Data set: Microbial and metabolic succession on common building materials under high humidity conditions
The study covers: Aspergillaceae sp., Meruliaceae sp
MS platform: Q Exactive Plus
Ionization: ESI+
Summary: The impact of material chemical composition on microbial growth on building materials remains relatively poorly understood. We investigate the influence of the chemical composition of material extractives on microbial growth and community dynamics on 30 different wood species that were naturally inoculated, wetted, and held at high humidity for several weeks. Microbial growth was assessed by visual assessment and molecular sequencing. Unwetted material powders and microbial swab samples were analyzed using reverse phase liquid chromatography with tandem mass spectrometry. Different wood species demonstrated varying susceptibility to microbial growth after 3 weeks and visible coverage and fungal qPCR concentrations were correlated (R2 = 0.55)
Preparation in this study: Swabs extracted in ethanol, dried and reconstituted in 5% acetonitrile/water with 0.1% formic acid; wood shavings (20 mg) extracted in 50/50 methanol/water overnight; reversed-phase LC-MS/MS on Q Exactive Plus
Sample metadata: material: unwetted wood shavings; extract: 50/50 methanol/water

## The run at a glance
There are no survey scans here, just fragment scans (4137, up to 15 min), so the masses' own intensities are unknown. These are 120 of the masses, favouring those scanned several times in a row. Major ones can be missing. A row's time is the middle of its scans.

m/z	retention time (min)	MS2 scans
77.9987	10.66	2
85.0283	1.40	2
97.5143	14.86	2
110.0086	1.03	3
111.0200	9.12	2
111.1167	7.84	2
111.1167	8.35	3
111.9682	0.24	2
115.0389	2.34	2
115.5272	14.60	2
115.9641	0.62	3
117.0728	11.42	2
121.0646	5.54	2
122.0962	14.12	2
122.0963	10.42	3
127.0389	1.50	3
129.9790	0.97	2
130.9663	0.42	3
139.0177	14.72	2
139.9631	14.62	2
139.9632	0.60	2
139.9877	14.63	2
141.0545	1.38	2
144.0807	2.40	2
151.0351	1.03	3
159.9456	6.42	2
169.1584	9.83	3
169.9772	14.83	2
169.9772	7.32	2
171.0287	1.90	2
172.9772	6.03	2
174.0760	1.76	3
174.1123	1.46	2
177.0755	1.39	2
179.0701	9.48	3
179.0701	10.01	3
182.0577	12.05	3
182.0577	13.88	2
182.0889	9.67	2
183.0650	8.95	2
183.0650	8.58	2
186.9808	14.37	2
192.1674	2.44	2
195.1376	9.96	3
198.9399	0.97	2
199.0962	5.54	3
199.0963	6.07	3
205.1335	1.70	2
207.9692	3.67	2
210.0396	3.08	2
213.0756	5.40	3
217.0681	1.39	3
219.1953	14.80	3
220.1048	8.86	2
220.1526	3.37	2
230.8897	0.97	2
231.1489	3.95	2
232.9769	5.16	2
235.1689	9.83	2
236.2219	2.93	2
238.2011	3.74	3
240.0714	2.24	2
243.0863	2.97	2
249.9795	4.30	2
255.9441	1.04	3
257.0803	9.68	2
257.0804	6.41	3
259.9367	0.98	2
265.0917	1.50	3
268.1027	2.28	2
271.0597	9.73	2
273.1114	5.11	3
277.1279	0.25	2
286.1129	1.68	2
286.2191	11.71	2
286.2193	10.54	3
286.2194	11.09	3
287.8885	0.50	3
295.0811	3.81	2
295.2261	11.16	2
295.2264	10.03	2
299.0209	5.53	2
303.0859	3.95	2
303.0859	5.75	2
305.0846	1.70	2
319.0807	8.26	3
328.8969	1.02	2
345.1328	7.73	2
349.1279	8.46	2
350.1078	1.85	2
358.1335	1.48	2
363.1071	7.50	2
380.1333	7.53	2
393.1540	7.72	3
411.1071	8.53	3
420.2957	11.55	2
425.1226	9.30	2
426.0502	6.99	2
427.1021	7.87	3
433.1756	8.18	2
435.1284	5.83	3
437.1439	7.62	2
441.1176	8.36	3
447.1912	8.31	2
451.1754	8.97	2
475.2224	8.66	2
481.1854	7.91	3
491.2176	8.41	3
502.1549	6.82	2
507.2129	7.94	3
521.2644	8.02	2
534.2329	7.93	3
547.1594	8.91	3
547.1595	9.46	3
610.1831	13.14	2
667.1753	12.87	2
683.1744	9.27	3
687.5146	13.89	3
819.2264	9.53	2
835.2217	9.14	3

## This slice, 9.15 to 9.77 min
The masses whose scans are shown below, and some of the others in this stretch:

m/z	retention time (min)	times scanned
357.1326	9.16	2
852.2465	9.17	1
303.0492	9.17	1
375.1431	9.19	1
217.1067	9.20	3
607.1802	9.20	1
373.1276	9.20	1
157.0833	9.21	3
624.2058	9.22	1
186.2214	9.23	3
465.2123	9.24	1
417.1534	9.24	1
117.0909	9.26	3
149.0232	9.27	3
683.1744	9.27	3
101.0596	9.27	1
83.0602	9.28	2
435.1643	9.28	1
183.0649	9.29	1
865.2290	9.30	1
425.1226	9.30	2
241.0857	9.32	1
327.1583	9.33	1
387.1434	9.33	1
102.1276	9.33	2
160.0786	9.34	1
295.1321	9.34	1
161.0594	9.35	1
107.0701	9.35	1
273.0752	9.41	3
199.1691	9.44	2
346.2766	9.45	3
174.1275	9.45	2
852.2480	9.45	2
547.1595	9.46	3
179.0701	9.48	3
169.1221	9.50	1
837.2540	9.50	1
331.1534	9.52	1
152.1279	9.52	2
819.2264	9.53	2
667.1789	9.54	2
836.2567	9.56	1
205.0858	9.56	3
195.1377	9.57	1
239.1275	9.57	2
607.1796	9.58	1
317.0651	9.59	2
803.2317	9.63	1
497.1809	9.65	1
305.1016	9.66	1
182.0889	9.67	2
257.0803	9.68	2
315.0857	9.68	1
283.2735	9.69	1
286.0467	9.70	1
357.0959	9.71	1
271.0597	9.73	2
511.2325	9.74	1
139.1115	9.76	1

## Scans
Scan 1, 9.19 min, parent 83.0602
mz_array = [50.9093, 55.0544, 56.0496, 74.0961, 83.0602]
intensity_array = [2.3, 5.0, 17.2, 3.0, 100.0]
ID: Likely formula C4H6N2 ([M+H]+, ion C4H7N2+). (p = 0.96).
Ranked candidates for C4H6N2 [M+H]+: Fomepizole, Cc1cn[nH]c1, p=38% | 4-methylimidazole, Cc1cnc[nH]1, p=7% | not listed, p=55%
Assigned peaks: m/z 56.0496 C3H6N+ loss of HCN | m/z 83.0602 precursor

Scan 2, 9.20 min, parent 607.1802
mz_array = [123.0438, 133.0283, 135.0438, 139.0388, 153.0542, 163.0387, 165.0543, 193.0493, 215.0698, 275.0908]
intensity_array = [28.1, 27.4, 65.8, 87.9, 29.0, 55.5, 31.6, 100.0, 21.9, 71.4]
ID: Ion formula probably C32H31O12+. (p = 0.57).
Ranked candidates for C32H30O12 [M+H]+: COc1cc(O)c2c(c1)OC(c1ccc(O)c(O)c1)C(O)C2c1c(OC)cc(O)c2c1OC(c1ccc(O)c(O)c1)C(O)C2, p=12% | CC(c1c(O)cc2c(c1O)CC(O)C(c1ccc(O)c(O)c1)O2)c1c(O)cc(O)c2c1OC(c1ccc(O)c(O)c1)C(O)C2, p=3% | not listed, p=85%
Assigned peaks: m/z 123.0438 C7H7O2+ | m/z 133.0283 C8H5O2+ | m/z 135.0438 C8H7O2+ | m/z 139.0388 C7H7O3+ | m/z 153.0542 C8H9O3+ | m/z 163.0387 C9H7O3+ | m/z 165.0543 C9H9O3+ | m/z 193.0493 C10H9O4+ | m/z 215.0698 C13H11O3+ | m/z 275.0908 C15H15O5+

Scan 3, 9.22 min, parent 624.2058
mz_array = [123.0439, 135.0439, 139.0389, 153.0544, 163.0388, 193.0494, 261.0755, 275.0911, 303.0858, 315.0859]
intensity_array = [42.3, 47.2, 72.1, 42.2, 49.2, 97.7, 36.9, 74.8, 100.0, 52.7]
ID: Low-mass fragments fit 153.0544 C8H9O3+, 139.0389 C7H7O3+, 123.0439 C7H7O2+. Formula candidates: C30H35NNaO12+, score 0.12. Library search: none.

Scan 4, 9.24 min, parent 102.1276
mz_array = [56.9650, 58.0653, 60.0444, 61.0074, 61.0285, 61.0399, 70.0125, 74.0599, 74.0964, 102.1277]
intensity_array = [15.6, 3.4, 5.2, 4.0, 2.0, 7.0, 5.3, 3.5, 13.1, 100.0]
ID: The ion is C6H16N+.

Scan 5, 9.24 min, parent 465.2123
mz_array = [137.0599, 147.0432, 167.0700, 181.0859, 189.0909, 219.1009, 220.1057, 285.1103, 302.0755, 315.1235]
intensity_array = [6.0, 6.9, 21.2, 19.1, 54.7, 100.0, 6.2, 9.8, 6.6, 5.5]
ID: Likely formula C24H32O9 ([M+H]+, ion C24H33O9+). A better scan would help confirm this. (p = 0.83).
Assigned peaks: m/z 137.0599 C8H9O2+ | m/z 147.0432 C9H7O2+ | m/z 167.0700 C9H11O3+ | m/z 181.0859 C10H13O3+ | m/z 189.0909 C12H13O2+ | m/z 219.1009 C13H15O3+ | m/z 315.1235 C18H19O5+ loss of C6H14O4

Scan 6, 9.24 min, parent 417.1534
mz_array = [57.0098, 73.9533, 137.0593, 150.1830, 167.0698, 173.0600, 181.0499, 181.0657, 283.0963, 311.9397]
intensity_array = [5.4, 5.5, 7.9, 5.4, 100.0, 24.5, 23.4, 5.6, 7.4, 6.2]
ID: The ion is C22H25O8+. (p = 0.99).
Ranked candidates for C22H26O9 [M+H-H2O]+: Ciwujiatone, COc1cc(C(=O)C2COC(c3cc(OC)c(O)c(OC)c3)C2CO)cc(OC)c1O, p=34% | not listed, p=66%
Assigned peaks: m/z 137.0593 C8H9O2+ | m/z 167.0698 C9H11O3+ | m/z 173.0600 C11H9O2+ | m/z 181.0499 C9H9O4+ | m/z 283.0963 C17H15O4+ loss of C5H10O4

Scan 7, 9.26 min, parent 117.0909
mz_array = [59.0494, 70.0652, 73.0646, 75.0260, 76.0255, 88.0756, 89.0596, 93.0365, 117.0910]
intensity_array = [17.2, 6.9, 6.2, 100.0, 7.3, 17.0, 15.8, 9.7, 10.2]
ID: The ion is C6H13O2+. Possibly formed in the source. Some main peaks are unassigned, so the spectrum may be mixed.

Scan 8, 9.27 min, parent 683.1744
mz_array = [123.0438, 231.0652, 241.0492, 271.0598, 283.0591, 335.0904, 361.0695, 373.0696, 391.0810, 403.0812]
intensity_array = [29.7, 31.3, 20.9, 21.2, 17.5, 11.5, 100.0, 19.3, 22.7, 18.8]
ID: Likely formula C37H30O13 ([M+H]+, ion C37H31O13+). (p = 0.94).
Assigned peaks: m/z 123.0438 C7H7O2+ | m/z 231.0652 C13H11O4+ | m/z 241.0492 C14H9O4+ | m/z 271.0598 C15H11O5+ | m/z 283.0591 C16H11O5+ | m/z 335.0904 C20H15O5+ | m/z 361.0695 C21H13O6+ | m/z 373.0696 C22H13O6+ | m/z 391.0810 C22H15O7+ | m/z 403.0812 C23H15O7+

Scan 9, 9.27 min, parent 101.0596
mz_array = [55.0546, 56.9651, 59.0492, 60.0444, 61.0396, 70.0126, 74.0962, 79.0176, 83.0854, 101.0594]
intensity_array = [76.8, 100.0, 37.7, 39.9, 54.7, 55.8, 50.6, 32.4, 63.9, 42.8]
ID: Likely formula C5H8O2 ([M+H]+, ion C5H9O2+). Some main peaks are unassigned, so the spectrum may be mixed.

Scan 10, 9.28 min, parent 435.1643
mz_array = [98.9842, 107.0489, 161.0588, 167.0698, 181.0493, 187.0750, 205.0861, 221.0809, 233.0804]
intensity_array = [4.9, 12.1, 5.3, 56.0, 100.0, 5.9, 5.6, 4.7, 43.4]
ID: Likely formula C22H26O9 ([M+H]+, ion C22H27O9+). (p = 0.93). Likely class: Furanoid lignans.
Ranked candidates for C22H26O9 [M+H]+: Ciwujiatone, COc1cc(C(=O)C2COC(c3cc(OC)c(O)c(OC)c3)C2CO)cc(OC)c1O, p=45% | COc1cc(C2OCC3C2COC3(O)c2cc(OC)c(O)c(OC)c2)cc(OC)c1O (in silico), p=3% | not listed, p=52%
Assigned peaks: m/z 107.0489 C7H7O+ | m/z 161.0588 C10H9O2+ | m/z 167.0698 C9H11O3+ | m/z 181.0493 C9H9O4+ | m/z 187.0750 C12H11O2+ | m/z 205.0861 C12H13O3+ | m/z 221.0809 C12H13O4+ | m/z 233.0804 C13H13O4+

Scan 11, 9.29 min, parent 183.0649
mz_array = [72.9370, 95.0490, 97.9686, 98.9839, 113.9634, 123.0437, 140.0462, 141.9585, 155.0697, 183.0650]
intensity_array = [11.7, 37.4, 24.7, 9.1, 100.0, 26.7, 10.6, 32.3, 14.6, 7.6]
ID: Likely formula C9H10O4 ([M+H]+, ion C9H11O4+). Some main peaks are unassigned, so the spectrum may be mixed.

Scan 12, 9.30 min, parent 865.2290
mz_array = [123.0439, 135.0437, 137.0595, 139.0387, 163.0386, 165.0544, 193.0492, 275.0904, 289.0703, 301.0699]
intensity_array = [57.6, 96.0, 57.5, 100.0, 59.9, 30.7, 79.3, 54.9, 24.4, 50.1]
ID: Low-mass fragments fit 139.0387 C7H7O3+, 123.0439 C7H7O2+. Formula: undetermined. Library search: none.

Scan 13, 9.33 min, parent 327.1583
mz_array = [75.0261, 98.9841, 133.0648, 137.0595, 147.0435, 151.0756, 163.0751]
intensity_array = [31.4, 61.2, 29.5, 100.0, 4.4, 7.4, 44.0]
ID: The ion is C20H23O4+. (p = 1.00).
Assigned peaks: m/z 133.0648 C9H9O+ loss of C11H14O3 | m/z 137.0595 C8H9O2+ loss of C12H14O2 | m/z 147.0435 C9H7O2+ loss of C11H16O2 | m/z 151.0756 C9H11O2+ loss of C11H12O2 | m/z 163.0751 C10H11O2+ loss of C10H12O2

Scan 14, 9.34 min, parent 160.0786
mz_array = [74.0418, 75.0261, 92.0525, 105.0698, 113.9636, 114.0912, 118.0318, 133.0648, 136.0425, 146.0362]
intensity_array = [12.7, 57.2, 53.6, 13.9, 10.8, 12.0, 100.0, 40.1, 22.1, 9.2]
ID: Ion formula probably C7H14NOS+. (p = 0.57).
Assigned peaks: m/z 75.0261 C3H7S+ loss of C4H7NO | m/z 92.0525 C3H10NS+ loss of C4H4O | m/z 114.0912 C6H12NO+ loss of CH2S | m/z 118.0318 C4H8NOS+ loss of C3H6

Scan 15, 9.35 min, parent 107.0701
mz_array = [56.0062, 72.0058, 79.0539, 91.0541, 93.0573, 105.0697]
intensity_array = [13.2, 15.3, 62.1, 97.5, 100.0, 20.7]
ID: The ion is C4H11O3+. A better scan would help confirm this. Some main peaks are unassigned, so the spectrum may be mixed.

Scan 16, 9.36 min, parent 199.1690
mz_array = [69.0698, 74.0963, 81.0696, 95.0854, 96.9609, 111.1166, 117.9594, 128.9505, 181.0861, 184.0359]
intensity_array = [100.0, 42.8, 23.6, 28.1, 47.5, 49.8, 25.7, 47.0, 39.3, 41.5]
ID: Likely formula C12H22O2 ([M+H]+, ion C12H23O2+).

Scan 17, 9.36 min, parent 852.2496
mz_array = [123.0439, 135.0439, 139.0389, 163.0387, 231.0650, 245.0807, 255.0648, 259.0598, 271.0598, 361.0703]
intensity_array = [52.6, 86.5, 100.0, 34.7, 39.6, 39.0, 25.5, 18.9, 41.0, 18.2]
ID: Ion formula probably C45H42NO16+. This ion alone may not settle the call. (p = 0.79).
Assigned peaks: m/z 123.0439 C7H7O2+ | m/z 135.0439 C8H7O2+ | m/z 139.0389 C7H7O3+ | m/z 163.0387 C9H7O3+ | m/z 231.0650 C13H11O4+ | m/z 245.0807 C14H13O4+ | m/z 255.0648 C15H11O4+ | m/z 259.0598 C14H11O5+ | m/z 271.0598 C15H11O5+ | m/z 361.0703 C21H13O6+

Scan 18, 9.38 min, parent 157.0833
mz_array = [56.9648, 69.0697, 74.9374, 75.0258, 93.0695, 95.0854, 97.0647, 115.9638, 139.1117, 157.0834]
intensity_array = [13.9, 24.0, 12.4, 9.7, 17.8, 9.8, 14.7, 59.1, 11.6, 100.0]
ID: Ion formula probably C6H14NaO3+. This ion alone may not settle the call.

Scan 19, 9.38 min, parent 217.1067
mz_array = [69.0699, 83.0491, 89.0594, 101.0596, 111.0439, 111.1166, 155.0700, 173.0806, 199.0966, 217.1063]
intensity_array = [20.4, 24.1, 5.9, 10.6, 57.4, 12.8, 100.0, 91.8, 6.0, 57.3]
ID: [M+H]+ of C10H16O5; a weak lead is Lactone G (AA-DEG), O=C1CCCCC(=O)OCCOCCO1 or something close to it. (p = 0.67).
Ranked candidates: Lactone G (AA-DEG), O=C1CCCCC(=O)OCCOCCO1 as [M+H]+, p=47% | bis(2-hydroxyethyl) hexanedioate, O=C(CCCCC(=O)OCCO)OCCO as [M+H-H2O]+, p=7% | 6-[2-(2-hydroxyethoxy)ethoxy]-6-oxohexanoic acid, O=C(O)CCCCC(=O)OCCOCCO as [M+H-H2O]+, p=6% | not listed, p=40%
Assigned peaks: m/z 69.0699 C5H9+ loss of C5H8O5 | m/z 83.0491 C5H7O+ loss of C5H10O4 | m/z 89.0594 C4H9O2+ loss of C6H8O3 | m/z 101.0596 C5H9O2+ loss of C5H8O3 | m/z 111.0439 C6H7O2+ loss of C4H10O3 | m/z 111.1166 C8H15+ loss of C2H2O5 | m/z 155.0700 C8H11O3+ loss of C2H6O2 | m/z 173.0806 C8H13O4+ loss of C2H4O | m/z 199.0966 C10H15O4+ loss of H2O | m/z 217.1063 precursor

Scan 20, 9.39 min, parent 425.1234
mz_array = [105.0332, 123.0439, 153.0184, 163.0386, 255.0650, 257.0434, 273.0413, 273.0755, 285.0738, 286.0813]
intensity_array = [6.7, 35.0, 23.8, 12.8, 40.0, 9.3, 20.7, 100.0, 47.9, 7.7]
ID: Likely formula C23H20O8 ([M+H]+, ion C23H21O8+). (p = 0.76).
Assigned peaks: m/z 105.0332 C7H5O+ | m/z 123.0439 C7H7O2+ | m/z 153.0184 C7H5O4+ | m/z 163.0386 C9H7O3+ | m/z 255.0650 C15H11O4+ loss of C8H10O4 | m/z 257.0434 C14H9O5+ loss of C9H12O3 | m/z 273.0755 C15H13O5+ loss of C8H8O3

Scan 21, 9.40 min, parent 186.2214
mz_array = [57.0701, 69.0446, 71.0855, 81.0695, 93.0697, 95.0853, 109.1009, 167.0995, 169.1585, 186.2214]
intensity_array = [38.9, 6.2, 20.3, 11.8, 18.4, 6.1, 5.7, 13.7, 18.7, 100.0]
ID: The ion is C12H28N+.

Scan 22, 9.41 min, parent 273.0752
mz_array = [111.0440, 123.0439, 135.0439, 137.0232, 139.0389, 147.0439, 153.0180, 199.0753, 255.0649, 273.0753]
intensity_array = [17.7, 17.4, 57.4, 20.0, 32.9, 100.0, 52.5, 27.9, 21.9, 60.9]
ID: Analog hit: 1-(2,5-dihydroxyphenyl)-3-(4-hydroxyphenyl)prop-2-en-1-one | O=C(C=Cc1ccc(O)cc1)c1cc(O)ccc1O | [M+H]+ | delta +15.9949 | +O. Formula C15H12O5, [M+H]+. Treat the relationship as a lead only.
Assigned peaks: m/z 111.0440 C6H7O2+ loss of C9H6O3 | m/z 123.0439 C7H7O2+ loss of C8H6O3 | m/z 135.0439 C8H7O2+ loss of C7H6O3 | m/z 137.0232 C7H5O3+ loss of C8H8O2 | m/z 139.0389 C7H7O3+ loss of C8H6O2 | m/z 147.0439 C9H7O2+ loss of C6H6O3 | m/z 153.0180 C7H5O4+ loss of C8H8O | m/z 199.0753 C13H11O2+ loss of C2H2O3 | m/z 255.0649 C15H11O4+ loss of H2O | m/z 273.0753 precursor

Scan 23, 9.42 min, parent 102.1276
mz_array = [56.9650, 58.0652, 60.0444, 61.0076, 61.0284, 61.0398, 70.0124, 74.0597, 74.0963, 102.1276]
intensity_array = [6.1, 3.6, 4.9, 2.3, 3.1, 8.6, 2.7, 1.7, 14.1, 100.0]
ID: [M+H]+ of C6H15N; best candidate, uncertain: Triethylamine, CCN(CC)CC.

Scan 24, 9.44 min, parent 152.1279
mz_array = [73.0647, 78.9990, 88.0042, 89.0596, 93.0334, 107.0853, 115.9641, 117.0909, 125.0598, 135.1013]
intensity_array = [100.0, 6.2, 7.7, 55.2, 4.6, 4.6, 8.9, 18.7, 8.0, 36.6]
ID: [M+NH4]+ of C6H14O3; best candidate, uncertain: 2-(2-Ethoxyethoxy)ethanol, CCOCCOCCO. (p = 0.65). Likely class: Organooxygen compounds.
Ranked candidates for C6H14O3 [M+NH4]+: 2-(2-Ethoxyethoxy)ethanol, CCOCCOCCO, p=65% | not listed, p=35%
Assigned peaks: m/z 73.0647 C4H9O+ | m/z 89.0596 C4H9O2+ | m/z 117.0909 C6H13O2+ loss of H2O + NH3 | m/z 135.1013 C6H15O3+ loss of NH3

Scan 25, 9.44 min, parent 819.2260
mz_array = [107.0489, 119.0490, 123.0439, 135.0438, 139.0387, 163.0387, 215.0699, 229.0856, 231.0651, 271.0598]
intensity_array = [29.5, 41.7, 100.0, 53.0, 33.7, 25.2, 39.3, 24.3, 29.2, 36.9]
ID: [M+H]+ of C45H38O15; a weak lead is Oc1ccc(C2Oc3cc(O)ccc3C(c3c(O)c4c(c5c3OC(c3ccc(O)c(O)c3)C(O)C5)OC(c3ccc(O)c(O)c3)C(O)C4c3ccc(O)cc3O)C2O)cc1 or something close to it. (p = 0.52). Likely class: Flavonoids.
Assigned peaks: m/z 107.0489 C7H7O+ | m/z 119.0490 C8H7O+ | m/z 123.0439 C7H7O2+ | m/z 135.0438 C8H7O2+ | m/z 139.0387 C7H7O3+ | m/z 163.0387 C9H7O3+ | m/z 215.0699 C13H11O3+ | m/z 229.0856 C14H13O3+ | m/z 231.0651 C13H11O4+ | m/z 271.0598 C15H11O5+

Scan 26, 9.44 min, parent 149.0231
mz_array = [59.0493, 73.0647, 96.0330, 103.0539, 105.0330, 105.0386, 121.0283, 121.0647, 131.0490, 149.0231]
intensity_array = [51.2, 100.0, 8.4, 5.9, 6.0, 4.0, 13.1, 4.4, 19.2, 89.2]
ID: The ion is C8H5O3+. Possibly formed in the source. Some main peaks are unassigned, so the spectrum may be mixed.

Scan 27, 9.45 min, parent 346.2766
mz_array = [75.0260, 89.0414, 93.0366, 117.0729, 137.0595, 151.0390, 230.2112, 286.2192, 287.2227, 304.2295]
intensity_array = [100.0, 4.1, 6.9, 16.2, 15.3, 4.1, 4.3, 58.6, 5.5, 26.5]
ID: Precursor loses C3H6 to 304.2295. Formula candidates: C19H40NO2S+, score 0.17. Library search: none.

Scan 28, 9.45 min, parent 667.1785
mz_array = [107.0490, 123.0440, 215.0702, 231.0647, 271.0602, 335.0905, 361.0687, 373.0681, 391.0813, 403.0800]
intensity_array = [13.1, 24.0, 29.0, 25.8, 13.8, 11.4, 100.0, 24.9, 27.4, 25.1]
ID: Low-mass fragments fit 123.0440 C7H7O2+, 107.0490 C7H7O+. Formula: undetermined. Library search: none.

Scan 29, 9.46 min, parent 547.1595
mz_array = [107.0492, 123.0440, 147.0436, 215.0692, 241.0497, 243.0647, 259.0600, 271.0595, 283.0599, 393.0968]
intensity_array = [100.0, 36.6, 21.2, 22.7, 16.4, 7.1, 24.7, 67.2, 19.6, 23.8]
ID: Likely formula C30H26O10 ([M+H]+, ion C30H27O10+). (p = 0.94).
Assigned peaks: m/z 107.0492 C7H7O+ | m/z 123.0440 C7H7O2+ | m/z 147.0436 C9H7O2+ | m/z 215.0692 C13H11O3+ | m/z 241.0497 C14H9O4+ | m/z 243.0647 C14H11O4+ | m/z 259.0600 C14H11O5+ | m/z 271.0595 C15H11O5+ | m/z 283.0599 C16H11O5+ | m/z 393.0968 C22H17O7+ loss of C8H10O3

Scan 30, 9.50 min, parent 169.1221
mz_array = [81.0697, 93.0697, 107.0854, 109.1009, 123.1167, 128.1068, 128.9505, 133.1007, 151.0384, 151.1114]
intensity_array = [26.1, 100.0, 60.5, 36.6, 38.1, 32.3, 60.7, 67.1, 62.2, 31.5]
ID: Likely formula C10H16O2 ([M+H]+, ion C10H17O2+). (p = 0.92).
Assigned peaks: m/z 81.0697 C6H9+ loss of C4H8O2 | m/z 93.0697 C7H9+ loss of C3H8O2 | m/z 107.0854 C8H11+ loss of C2H6O2 | m/z 109.1009 C8H13+ loss of C2H4O2 | m/z 123.1167 C9H15+ loss of CH2O2 | m/z 133.1007 C10H13+ loss of 2 H2O | m/z 151.1114 C10H15O+ loss of H2O

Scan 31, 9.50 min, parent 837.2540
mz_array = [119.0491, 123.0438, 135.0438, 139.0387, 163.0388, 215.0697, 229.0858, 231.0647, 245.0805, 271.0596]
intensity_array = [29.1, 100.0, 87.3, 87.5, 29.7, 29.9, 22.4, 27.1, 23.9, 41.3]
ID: Likely formula C45H38O15 ([M+NH4]+, ion C45H42NO15+). The selected precursor is its M+1 isotope peak. (p = 0.86)

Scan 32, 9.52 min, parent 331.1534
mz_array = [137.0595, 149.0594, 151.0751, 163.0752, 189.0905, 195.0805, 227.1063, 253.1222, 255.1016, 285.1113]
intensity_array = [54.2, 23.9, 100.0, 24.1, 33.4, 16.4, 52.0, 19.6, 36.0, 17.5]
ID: Likely formula C19H22O5 ([M+H]+, ion C19H23O5+). (p = 0.94).
Assigned peaks: m/z 137.0595 C8H9O2+ loss of C11H14O3 | m/z 149.0594 C9H9O2+ loss of C10H14O3 | m/z 151.0751 C9H11O2+ loss of C10H12O3 | m/z 163.0752 C10H11O2+ loss of C9H12O3 | m/z 189.0905 C12H13O2+ loss of C7H10O3 | m/z 195.0805 C14H11O+ loss of C5H12O4 | m/z 227.1063 C15H15O2+ loss of C4H8O3 | m/z 253.1222 C17H17O2+ loss of C2H6O3 | m/z 255.1016 C16H15O3+ loss of C3H8O2 | m/z 285.1113 C17H17O4+ loss of C2H6O

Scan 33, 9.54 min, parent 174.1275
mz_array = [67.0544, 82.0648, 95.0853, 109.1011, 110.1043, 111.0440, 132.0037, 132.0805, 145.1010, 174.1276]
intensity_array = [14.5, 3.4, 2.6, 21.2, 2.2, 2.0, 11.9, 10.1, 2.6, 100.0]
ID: The ion is C12H16N+. (p = 0.99).
Assigned peaks: m/z 67.0544 C5H7+ loss of C7H9N | m/z 82.0648 C5H8N+ loss of C7H8 | m/z 95.0853 C7H11+ loss of C5H5N | m/z 109.1011 C8H13+ loss of C4H3N | m/z 132.0805 C9H10N+ loss of C3H6 | m/z 145.1010 C11H13+ loss of CH3N | m/z 174.1276 precursor

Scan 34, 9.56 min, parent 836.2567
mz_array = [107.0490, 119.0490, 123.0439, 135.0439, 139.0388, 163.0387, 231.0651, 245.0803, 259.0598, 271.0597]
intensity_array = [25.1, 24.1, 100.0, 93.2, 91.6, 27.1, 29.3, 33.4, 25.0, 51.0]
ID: Likely formula C45H38O15 ([M+NH4]+, ion C45H42NO15+). (p = 0.93).
Assigned peaks: m/z 107.0490 C7H7O+ | m/z 119.0490 C8H7O+ | m/z 123.0439 C7H7O2+ | m/z 135.0439 C8H7O2+ | m/z 139.0388 C7H7O3+ | m/z 163.0387 C9H7O3+ | m/z 231.0651 C13H11O4+ | m/z 245.0803 C14H13O4+ | m/z 259.0598 C14H11O5+ | m/z 271.0597 C15H11O5+

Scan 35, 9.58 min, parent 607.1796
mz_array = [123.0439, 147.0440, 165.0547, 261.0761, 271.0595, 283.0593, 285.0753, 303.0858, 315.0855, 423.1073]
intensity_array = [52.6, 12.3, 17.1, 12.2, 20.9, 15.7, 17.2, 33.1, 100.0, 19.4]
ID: The ion is C32H31O12+. (p = 0.99).
Assigned peaks: m/z 123.0439 C7H7O2+ | m/z 147.0440 C9H7O2+ | m/z 165.0547 C9H9O3+ | m/z 261.0761 C14H13O5+ | m/z 271.0595 C15H11O5+ | m/z 283.0593 C16H11O5+ | m/z 285.0753 C16H13O5+ | m/z 303.0858 C16H15O6+ | m/z 315.0855 C17H15O6+ | m/z 423.1073 C23H19O8+ loss of C9H12O4

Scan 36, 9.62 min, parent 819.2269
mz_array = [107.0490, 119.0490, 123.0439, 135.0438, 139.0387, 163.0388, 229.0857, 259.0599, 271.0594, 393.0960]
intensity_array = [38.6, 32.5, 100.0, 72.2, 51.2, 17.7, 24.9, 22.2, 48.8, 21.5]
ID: [M+H]+ of C45H38O15; a weak lead is Oc1ccc(C2Oc3cc(O)ccc3C(c3c(O)c4c(c5c3OC(c3ccc(O)c(O)c3)C(O)C5)OC(c3ccc(O)c(O)c3)C(O)C4c3ccc(O)cc3O)C2O)cc1 or something close to it. (p = 0.52). Likely class: Flavonoids.
Assigned peaks: m/z 107.0490 C7H7O+ | m/z 119.0490 C8H7O+ | m/z 123.0439 C7H7O2+ | m/z 135.0438 C8H7O2+ | m/z 139.0387 C7H7O3+ | m/z 163.0388 C9H7O3+ | m/z 229.0857 C14H13O3+ | m/z 259.0599 C14H11O5+ | m/z 271.0594 C15H11O5+ | m/z 393.0960 C22H17O7+

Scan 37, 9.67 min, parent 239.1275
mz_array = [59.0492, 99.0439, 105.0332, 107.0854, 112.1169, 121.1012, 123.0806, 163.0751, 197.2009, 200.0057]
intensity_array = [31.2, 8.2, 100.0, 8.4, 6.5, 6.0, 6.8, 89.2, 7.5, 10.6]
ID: Likely formula C13H18O4 ([M+H]+, ion C13H19O4+). (p = 0.96).
Ranked candidates for C13H18O4 [M+H]+: 2-[2-(2-methoxyethoxy)ethoxy]-1-phenylethanone, COCCOCCOCC(=O)c1ccccc1, p=14% | 1-(2-hydroxypropoxy)propan-2-yl benzoate, CC(O)COCC(C)OC(=O)c1ccccc1, p=9% | not listed, p=77%
Assigned peaks: m/z 59.0492 C3H7O+ loss of C10H12O3 | m/z 99.0439 C5H7O2+ loss of C8H12O2 | m/z 105.0332 C7H5O+ loss of C6H14O3 | m/z 107.0854 C8H11+ loss of C5H8O4 | m/z 121.1012 C9H13+ loss of C4H6O4 | m/z 123.0806 C8H11O+ loss of C5H8O3 | m/z 163.0751 C10H11O2+ loss of C3H8O2

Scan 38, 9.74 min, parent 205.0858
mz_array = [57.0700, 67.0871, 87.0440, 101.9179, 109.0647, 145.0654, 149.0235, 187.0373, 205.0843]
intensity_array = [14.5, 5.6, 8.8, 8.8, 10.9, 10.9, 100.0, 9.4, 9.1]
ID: The ion is C12H13O3+. (p = 1.00).
Assigned peaks: m/z 57.0700 C4H9+ loss of C8H4O3 | m/z 87.0440 C4H7O2+ loss of C8H6O | m/z 109.0647 C7H9O+ loss of C5H4O2 | m/z 145.0654 C10H9O+ loss of C2H4O2 | m/z 149.0235 C8H5O3+ loss of C4H8 | m/z 205.0843 precursor

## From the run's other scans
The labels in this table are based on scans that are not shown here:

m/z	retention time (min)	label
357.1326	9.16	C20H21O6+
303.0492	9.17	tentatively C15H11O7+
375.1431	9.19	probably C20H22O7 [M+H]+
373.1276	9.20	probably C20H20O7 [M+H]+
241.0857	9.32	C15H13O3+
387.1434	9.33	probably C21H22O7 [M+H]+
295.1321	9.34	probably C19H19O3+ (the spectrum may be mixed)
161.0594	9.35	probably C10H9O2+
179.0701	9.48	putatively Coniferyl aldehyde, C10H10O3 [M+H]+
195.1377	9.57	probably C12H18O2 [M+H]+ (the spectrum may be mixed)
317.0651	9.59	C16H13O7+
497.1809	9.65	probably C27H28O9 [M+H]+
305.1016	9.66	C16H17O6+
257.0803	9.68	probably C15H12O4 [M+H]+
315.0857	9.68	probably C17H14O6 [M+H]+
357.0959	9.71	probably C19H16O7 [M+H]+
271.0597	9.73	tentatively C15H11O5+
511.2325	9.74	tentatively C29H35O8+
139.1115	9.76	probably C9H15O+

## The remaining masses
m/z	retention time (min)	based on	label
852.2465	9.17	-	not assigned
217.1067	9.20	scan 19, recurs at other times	tentatively Lactone G (AA-DEG) or an isomer, C10H16O5 [M+H]+, usually a lab contaminant (perhaps background, or a peak's tail)
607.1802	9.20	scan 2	tentatively C32H31O12+
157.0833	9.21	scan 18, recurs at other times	tentatively C6H14NaO3+ (perhaps background, or a peak's tail)
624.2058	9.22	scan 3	not assigned
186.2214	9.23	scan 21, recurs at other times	probably C12H28N+ (perhaps background, or a peak's tail)
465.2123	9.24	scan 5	probably C24H32O9 [M+H]+
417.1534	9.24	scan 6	C22H25O8+
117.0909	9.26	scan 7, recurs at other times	probably C6H13O2+ (the spectrum may be mixed) (perhaps background, or a peak's tail)
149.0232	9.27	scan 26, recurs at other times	probably C8H5O3+ (the spectrum may be mixed) (perhaps background, or a peak's tail)
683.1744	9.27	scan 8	probably C37H30O13 [M+H]+
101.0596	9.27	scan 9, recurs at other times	probably C5H8O2 [M+H]+ (the spectrum may be mixed) (perhaps background, or a peak's tail)
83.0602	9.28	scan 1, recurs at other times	probably C4H6N2 [M+H]+ (perhaps background, or a peak's tail)
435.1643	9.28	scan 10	probably C22H26O9 [M+H]+
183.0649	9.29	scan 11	probably C9H10O4 [M+H]+ (the spectrum may be mixed)
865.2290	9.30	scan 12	not assigned
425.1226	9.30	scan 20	probably C23H20O8 [M+H]+
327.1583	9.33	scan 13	C20H23O4+
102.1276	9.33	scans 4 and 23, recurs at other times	tentatively Triethylamine, C6H15N [M+H]+, usually a lab contaminant (perhaps background, or a peak's tail)
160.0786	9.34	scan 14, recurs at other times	tentatively C7H14NOS+ (perhaps background, or a peak's tail)
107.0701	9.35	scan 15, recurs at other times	probably C4H11O3+ (the spectrum may be mixed) (perhaps background, or a peak's tail)
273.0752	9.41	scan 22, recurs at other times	probably C15H12O5 [M+H]+ (perhaps background, or a peak's tail)
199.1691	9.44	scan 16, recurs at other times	probably C12H22O2 [M+H]+ (perhaps background, or a peak's tail)
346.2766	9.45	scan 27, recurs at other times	not assigned (perhaps background, or a peak's tail)
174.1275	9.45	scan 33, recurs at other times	C12H16N+ (perhaps background, or a peak's tail)
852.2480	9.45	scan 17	tentatively C45H42NO16+
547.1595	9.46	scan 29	probably C30H26O10 [M+H]+
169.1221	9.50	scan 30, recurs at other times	probably C10H16O2 [M+H]+ (perhaps background, or a peak's tail)
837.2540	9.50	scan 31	perhaps an isotope peak of C45H42NO15+
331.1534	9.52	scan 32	probably C19H22O5 [M+H]+
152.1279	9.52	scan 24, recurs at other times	tentatively 2-(2-Ethoxyethoxy)ethanol, C6H14O3 [M+NH4]+, usually a lab contaminant (perhaps background, or a peak's tail)
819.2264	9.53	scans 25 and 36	tentatively Oc1ccc(C2Oc3cc(O)ccc3C(c3c(O)c4c(c5c3OC(c3ccc(O)c(O)c3)C(O)C5)OC(c3ccc(O)c(O)c3)C(O)C4c3ccc(O)cc3O)C2O)cc1 or an isomer, C45H38O15 [M+H]+
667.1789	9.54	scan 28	not assigned
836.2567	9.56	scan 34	probably C45H38O15 [M+NH4]+
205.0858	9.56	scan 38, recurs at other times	C12H13O3+ (perhaps background, or a peak's tail)
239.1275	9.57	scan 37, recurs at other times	probably C13H18O4 [M+H]+ (perhaps background, or a peak's tail)
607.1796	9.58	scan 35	C32H31O12+
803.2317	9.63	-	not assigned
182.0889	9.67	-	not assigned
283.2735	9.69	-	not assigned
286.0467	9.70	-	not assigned